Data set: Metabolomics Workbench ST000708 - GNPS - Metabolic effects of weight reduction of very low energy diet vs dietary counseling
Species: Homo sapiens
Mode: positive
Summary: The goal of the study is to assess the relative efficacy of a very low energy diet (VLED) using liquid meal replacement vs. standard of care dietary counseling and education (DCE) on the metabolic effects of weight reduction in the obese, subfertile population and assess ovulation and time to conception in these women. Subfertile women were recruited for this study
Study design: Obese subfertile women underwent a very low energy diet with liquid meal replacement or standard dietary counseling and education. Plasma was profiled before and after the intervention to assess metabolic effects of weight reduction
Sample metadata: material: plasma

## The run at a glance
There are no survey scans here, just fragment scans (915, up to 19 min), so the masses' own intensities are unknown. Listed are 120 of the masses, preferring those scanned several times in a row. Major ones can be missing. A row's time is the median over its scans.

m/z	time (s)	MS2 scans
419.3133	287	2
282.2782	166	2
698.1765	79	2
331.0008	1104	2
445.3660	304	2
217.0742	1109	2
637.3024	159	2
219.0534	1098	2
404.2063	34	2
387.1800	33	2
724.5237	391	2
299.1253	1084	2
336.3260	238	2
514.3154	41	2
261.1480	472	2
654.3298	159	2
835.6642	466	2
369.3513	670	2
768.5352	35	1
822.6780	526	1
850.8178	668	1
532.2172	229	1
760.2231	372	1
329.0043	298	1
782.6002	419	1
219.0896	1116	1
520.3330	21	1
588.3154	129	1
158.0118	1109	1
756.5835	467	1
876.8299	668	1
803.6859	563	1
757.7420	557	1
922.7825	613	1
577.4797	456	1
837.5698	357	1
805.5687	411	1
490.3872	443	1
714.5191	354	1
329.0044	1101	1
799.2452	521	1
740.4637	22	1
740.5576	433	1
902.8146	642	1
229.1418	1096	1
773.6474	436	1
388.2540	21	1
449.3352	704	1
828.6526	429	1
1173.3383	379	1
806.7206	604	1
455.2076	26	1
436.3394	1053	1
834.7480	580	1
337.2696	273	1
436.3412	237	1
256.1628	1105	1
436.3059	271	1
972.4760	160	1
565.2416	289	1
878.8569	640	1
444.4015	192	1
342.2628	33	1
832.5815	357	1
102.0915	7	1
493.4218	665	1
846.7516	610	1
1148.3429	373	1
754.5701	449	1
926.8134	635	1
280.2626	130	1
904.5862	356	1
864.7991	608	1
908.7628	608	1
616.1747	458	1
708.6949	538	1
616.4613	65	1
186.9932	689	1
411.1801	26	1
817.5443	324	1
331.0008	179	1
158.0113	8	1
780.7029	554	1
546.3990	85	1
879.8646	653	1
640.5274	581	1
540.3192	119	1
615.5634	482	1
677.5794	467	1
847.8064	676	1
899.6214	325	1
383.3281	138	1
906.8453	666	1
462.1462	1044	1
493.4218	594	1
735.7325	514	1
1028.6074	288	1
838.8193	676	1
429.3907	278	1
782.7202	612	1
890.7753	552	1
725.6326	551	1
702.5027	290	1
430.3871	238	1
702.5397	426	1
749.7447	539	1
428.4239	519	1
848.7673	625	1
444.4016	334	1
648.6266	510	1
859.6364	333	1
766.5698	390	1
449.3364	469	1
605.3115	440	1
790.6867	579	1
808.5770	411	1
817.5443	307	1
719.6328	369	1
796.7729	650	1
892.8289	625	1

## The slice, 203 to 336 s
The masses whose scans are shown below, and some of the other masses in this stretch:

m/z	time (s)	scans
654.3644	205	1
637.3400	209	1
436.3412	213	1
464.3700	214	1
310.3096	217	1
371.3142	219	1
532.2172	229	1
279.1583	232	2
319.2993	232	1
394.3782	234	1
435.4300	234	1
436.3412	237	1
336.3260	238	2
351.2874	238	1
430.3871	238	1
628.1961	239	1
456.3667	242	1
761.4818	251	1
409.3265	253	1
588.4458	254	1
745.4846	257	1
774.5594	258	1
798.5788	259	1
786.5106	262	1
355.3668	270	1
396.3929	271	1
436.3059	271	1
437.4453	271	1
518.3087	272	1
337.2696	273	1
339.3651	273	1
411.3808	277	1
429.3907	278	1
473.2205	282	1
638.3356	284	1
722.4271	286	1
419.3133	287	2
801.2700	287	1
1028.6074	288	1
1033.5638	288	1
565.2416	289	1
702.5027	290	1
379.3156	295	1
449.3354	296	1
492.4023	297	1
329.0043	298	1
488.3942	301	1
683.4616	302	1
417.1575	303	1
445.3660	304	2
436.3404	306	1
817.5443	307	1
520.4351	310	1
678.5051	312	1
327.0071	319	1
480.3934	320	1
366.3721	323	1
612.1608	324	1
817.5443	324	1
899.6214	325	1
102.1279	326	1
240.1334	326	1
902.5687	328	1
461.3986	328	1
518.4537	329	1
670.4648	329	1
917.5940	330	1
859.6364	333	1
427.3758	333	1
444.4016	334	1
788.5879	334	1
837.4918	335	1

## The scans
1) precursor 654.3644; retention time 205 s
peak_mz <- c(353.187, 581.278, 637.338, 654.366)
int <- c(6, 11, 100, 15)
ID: Mass differences fit NH3 to 637.338. Candidate ion formulas, none certain: C28H57NNaO14+ 0.33. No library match.

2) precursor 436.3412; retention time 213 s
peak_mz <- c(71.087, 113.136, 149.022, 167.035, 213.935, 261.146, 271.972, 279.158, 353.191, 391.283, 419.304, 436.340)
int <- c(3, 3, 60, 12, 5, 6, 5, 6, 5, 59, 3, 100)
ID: Ion formula probably C26H46NO4+. This scan alone may not settle the call.
Ranked candidates for C26H42O4 [M+NH4]+: 2-octadecoxycarbonylbenzoic acid, CCCCCCCCCCCCCCCCCCOC(=O)c1ccccc1C(=O)O 0.12; Dinonyl phthalate, CCCCCCCCCOC(=O)c1ccccc1C(=O)OCCCCCCCCC 0.12; Octyl decyl phthalate, CCCCCCCCCCOC(=O)c1ccccc1C(=O)OCCCCCCCC 0.06; 1-O-heptyl 2-O-undecyl benzene-1,2-dicarboxylate, CCCCCCCCCCCOC(=O)c1ccccc1C(=O)OCCCCCCC 0.03; none of these 0.67

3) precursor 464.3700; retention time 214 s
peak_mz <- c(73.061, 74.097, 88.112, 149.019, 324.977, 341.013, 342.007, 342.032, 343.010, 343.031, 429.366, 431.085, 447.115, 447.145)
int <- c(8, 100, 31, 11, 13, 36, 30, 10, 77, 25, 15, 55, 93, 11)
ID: Low-mass fragments fit 88.112 C5H14N+, 74.097 C4H12N+. No confident formula. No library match.

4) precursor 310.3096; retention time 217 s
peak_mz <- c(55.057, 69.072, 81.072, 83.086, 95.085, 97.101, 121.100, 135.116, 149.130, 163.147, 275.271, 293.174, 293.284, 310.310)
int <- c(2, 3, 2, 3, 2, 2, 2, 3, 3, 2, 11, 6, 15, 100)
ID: Mass differences fit NH3 to 293.284. Assigned product ions: 293.284 C20H37O+, 135.116 C10H15+, 97.101 C7H13+, 95.085 C7H11+. Composition C20H40NO+; not identified further.

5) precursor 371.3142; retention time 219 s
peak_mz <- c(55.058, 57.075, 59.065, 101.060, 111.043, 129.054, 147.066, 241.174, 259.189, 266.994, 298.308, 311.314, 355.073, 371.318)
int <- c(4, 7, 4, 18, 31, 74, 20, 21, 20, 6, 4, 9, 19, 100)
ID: Low-mass fragments fit 101.060 C5H9O2+. Candidate ion formulas, none certain: C22H43O4+ 0.53. Top candidate: [M+H]+ of C22H42O4. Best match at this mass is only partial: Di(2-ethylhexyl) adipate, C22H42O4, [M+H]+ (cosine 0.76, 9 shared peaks).

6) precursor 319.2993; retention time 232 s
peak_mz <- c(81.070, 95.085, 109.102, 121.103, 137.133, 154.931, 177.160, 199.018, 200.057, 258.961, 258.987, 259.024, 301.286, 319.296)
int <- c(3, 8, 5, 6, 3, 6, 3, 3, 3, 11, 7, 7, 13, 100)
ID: Low-mass fragments fit 95.085 C7H11+, 81.070 C6H9+. No confident formula. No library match.

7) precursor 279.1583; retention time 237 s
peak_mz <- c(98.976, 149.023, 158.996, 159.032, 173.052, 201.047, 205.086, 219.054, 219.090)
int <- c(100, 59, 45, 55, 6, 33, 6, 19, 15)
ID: Reads as calcium adduct ion (CaC10H27N2O4+).

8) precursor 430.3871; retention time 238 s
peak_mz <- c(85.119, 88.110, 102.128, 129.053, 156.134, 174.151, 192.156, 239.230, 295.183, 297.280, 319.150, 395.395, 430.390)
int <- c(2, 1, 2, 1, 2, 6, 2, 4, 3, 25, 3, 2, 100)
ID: Ion formula probably C25H52NO4+.

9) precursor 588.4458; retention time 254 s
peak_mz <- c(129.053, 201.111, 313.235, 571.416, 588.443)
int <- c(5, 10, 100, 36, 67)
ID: Composition C32H62NO8+; not identified further. This scan alone may not settle the call.

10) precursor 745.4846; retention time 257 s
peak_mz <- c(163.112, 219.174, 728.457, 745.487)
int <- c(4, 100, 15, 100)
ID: Mass differences fit NH3 to 728.457. [M+NH4]+ of C44H61N3O6; best candidate, uncertain: CC(C)(C)c1cc(Cn2c(=O)n(Cc3cc(C(C)(C)C)c(O)c(C(C)(C)C)c3)c(=O)n(Cc3cc(C(C)(C)C)c(O)c(C(C)(C)C)c3)c2=O)ccc1O. Class: Benzene and substituted derivatives.
Ranked candidates for C44H61N3O6 [M+NH4]+: CC(C)(C)c1cc(Cn2c(=O)n(Cc3cc(C(C)(C)C)c(O)c(C(C)(C)C)c3)c(=O)n(Cc3cc(C(C)(C)C)c(O)c(C(C)(C)C)c3)c2=O)ccc1O 0.67; none of these 0.33

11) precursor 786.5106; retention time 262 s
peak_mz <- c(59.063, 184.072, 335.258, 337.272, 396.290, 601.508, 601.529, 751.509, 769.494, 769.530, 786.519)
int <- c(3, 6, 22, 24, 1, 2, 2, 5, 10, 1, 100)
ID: Ion formula probably C46H68N5O6+. This ion alone may not settle the call.

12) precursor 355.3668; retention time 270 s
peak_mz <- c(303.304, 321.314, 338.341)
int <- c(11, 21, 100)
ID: Mass differences fit NH3 to 338.341. Ion formula probably C22H47N2O+.

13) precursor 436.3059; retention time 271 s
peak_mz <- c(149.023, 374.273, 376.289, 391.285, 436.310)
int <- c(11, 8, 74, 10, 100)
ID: Mass differences fit CH3NO to 391.285. Candidate ion formulas, none certain: C22H46NO5S+ 0.13. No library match.

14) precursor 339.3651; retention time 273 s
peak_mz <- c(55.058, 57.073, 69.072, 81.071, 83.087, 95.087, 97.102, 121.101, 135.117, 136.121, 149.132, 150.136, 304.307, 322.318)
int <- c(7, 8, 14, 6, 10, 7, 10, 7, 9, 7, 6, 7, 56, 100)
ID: Low-mass fragments fit 135.117 C10H15+, 121.101 C9H13+, 97.102 C7H13+. No confident formula. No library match.

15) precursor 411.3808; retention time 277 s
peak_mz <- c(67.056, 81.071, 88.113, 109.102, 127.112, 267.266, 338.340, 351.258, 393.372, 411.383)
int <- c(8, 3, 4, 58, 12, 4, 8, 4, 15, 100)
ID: Mass differences fit H2O to 393.372. Ion formula probably C26H51O3+. This scan alone may not settle the call.

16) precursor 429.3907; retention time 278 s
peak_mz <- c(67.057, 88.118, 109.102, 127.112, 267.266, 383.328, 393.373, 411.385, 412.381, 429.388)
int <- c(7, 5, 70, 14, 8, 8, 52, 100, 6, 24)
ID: C26H53O4+; most likely C26H52O4 as [M+H]+. No structure assigned.

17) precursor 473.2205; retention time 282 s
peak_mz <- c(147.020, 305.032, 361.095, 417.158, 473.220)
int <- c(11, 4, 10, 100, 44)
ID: Mass differences fit C4H8 to 417.158. Candidate ion formulas, none certain: C23H39O6P2+ 0.24. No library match.

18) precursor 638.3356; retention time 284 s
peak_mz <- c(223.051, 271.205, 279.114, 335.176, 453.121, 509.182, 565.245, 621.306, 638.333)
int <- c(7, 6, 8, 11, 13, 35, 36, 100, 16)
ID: Ion formula probably C33H54NO7P2+.
Ranked candidates for C33H50O7P2 [M+NH4]+: CC(C)(C)c1ccc(OP2OCC3(CO2)COP(=O)(Oc2ccc(C(C)(C)C)cc2C(C)(C)C)OC3)c(C(C)(C)C)c1 0.39; none of these 0.61

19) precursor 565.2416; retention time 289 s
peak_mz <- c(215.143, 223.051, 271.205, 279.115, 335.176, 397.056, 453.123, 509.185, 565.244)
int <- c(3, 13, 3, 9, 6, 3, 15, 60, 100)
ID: Ion formula probably C29H43O7P2+.

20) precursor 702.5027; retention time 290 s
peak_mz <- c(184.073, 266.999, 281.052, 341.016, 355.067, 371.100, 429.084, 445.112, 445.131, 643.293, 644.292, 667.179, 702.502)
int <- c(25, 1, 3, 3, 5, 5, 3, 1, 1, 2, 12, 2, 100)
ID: PC 30:2, C38H72NO8P, [M+H]+; phosphatidylcholine by its class-specific fragments. Sum composition; the individual chains are not resolved.

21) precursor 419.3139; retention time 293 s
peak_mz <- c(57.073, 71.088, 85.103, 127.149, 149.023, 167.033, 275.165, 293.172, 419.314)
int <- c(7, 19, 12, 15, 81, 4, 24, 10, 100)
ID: Ion formula probably C26H43O4+. This ion alone may not settle the call.

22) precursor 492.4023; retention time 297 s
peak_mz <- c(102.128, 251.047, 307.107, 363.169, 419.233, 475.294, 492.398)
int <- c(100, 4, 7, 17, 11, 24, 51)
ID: Low-mass fragments fit 102.128 C6H16N+. Candidate ion formulas, none certain: C30H54NO4+ 0.12. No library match.

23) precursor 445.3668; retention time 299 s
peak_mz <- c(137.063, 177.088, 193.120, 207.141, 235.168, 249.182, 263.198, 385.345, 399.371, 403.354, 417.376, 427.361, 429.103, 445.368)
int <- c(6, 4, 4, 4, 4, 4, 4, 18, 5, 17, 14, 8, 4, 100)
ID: Composition C29H49O3+; not identified further. This scan alone may not settle the call.

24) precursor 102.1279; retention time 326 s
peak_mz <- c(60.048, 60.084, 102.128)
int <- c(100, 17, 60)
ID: Ion formula probably C6H16N+.

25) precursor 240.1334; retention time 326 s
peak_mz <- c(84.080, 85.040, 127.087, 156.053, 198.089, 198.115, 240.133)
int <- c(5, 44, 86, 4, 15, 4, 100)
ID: Fragment formulas: 127.087 C6H11N2O+, 85.040 C3H5N2O+, 84.080 C5H10N+. Ion formula probably C11H18N3O3+.

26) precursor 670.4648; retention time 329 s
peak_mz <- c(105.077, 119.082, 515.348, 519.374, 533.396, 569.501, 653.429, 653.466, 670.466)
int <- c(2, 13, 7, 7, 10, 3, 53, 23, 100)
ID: Ion formula probably C40H64NO7+. This scan alone may not settle the call.

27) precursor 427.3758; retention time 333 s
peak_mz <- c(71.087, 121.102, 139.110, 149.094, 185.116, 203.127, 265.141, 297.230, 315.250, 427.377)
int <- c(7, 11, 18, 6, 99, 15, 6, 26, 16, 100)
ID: C26H51O4+; most likely C26H50O4 as [M+H]+. No structure assigned. Class: Fatty Acyls. This scan alone may not settle the call.
Ranked candidates for C26H50O4 [M+H]+: bis (2ethylhexyl) sebacate, CCCCC(CC)COC(=O)CCCCCCCCC(=O)OCC(CC)CCCC 0.26; Dioctyl sebacate, CCCCCCCCOC(=O)CCCCCCCCC(=O)OCCCCCCCC 0.13; bis(2-ethylhexyl) 2-ethyloctanedioate, CCCCC(CC)COC(=O)CCCCCC(CC)C(=O)OCC(CC)CCCC 0.05; none of these 0.56

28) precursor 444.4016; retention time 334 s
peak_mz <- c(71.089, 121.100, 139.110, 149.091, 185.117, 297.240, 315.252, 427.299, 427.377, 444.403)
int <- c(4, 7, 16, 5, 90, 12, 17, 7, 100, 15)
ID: Comes out with scan 27, and together they fit one molecule, C26H50O4, as [M+H]+ there and [M+NH4]+ here. That would make the ion C26H54NO4+.

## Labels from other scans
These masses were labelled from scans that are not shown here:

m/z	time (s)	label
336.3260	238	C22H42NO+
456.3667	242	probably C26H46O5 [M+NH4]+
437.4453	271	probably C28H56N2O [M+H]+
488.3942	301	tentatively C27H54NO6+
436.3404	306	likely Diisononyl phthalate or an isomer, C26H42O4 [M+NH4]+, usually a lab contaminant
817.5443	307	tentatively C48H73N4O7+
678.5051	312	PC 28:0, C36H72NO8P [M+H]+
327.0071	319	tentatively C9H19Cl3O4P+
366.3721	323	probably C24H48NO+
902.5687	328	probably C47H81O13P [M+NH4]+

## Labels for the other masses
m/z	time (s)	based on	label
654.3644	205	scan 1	unassigned
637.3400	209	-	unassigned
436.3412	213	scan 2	tentatively C26H46NO4+
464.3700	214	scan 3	unassigned
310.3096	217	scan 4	probably C20H40NO+
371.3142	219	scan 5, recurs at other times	unassigned (perhaps background, or a peak's tail)
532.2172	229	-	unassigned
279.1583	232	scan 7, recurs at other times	probably a calcium adduct ion (perhaps background, or a peak's tail)
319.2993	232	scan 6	unassigned
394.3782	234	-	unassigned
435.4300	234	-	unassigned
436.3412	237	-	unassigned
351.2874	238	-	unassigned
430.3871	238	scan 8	tentatively C25H52NO4+
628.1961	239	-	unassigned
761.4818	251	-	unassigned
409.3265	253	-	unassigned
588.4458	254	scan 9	probably C32H62NO8+
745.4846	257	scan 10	tentatively CC(C)(C)c1cc(Cn2c(=O)n(Cc3cc(C(C)(C)C)c(O)c(C(C)(C)C)c3)c(=O)n(Cc3cc(C(C)(C)C)c(O)c(C(C)(C)C)c3)c2=O)ccc1O, C44H61N3O6 [M+NH4]+, usually a lab contaminant
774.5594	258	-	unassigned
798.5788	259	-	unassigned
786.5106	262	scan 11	tentatively C46H68N5O6+
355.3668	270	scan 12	tentatively C22H47N2O+
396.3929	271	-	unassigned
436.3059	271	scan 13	unassigned
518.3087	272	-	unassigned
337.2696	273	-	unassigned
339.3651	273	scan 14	unassigned
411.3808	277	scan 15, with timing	probably [M+H-H2O]+ of the molecule that gives 429.3907 (C26H52O4)
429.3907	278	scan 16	probably C26H52O4 [M+H]+
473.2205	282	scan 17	unassigned
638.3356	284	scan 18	tentatively C33H54NO7P2+
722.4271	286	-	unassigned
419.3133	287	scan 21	tentatively C26H43O4+
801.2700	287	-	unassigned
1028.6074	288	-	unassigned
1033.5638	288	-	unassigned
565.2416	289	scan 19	tentatively C29H43O7P2+
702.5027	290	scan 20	PC 30:2, C38H72NO8P [M+H]+
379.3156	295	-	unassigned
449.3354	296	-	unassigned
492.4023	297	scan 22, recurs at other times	unassigned (perhaps background, or a peak's tail)
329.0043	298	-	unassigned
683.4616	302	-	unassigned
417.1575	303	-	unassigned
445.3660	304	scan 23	probably C29H49O3+
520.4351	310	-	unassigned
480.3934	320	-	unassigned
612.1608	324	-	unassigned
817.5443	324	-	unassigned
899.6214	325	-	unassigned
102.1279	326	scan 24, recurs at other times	tentatively C6H16N+ (perhaps background, or a peak's tail)
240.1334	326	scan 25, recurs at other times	tentatively C11H18N3O3+ (perhaps background, or a peak's tail)
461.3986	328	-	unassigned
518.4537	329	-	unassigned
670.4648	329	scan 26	tentatively C40H64NO7+
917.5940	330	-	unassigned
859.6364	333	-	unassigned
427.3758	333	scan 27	probably C26H50O4 [M+H]+
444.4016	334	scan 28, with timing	probably [M+NH4]+ of the molecule that gives 427.3758 (C26H50O4)
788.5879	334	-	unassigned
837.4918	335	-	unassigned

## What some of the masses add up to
- At 278 s, 2 masses probably come from one molecule, C26H52O4: 429.3907 [M+H]+ and 411.3808 [M+H-H2O]+.
- At 333 s, 2 masses probably come from one molecule, C26H50O4: 427.3758 [M+H]+ and 444.4016 [M+NH4]+.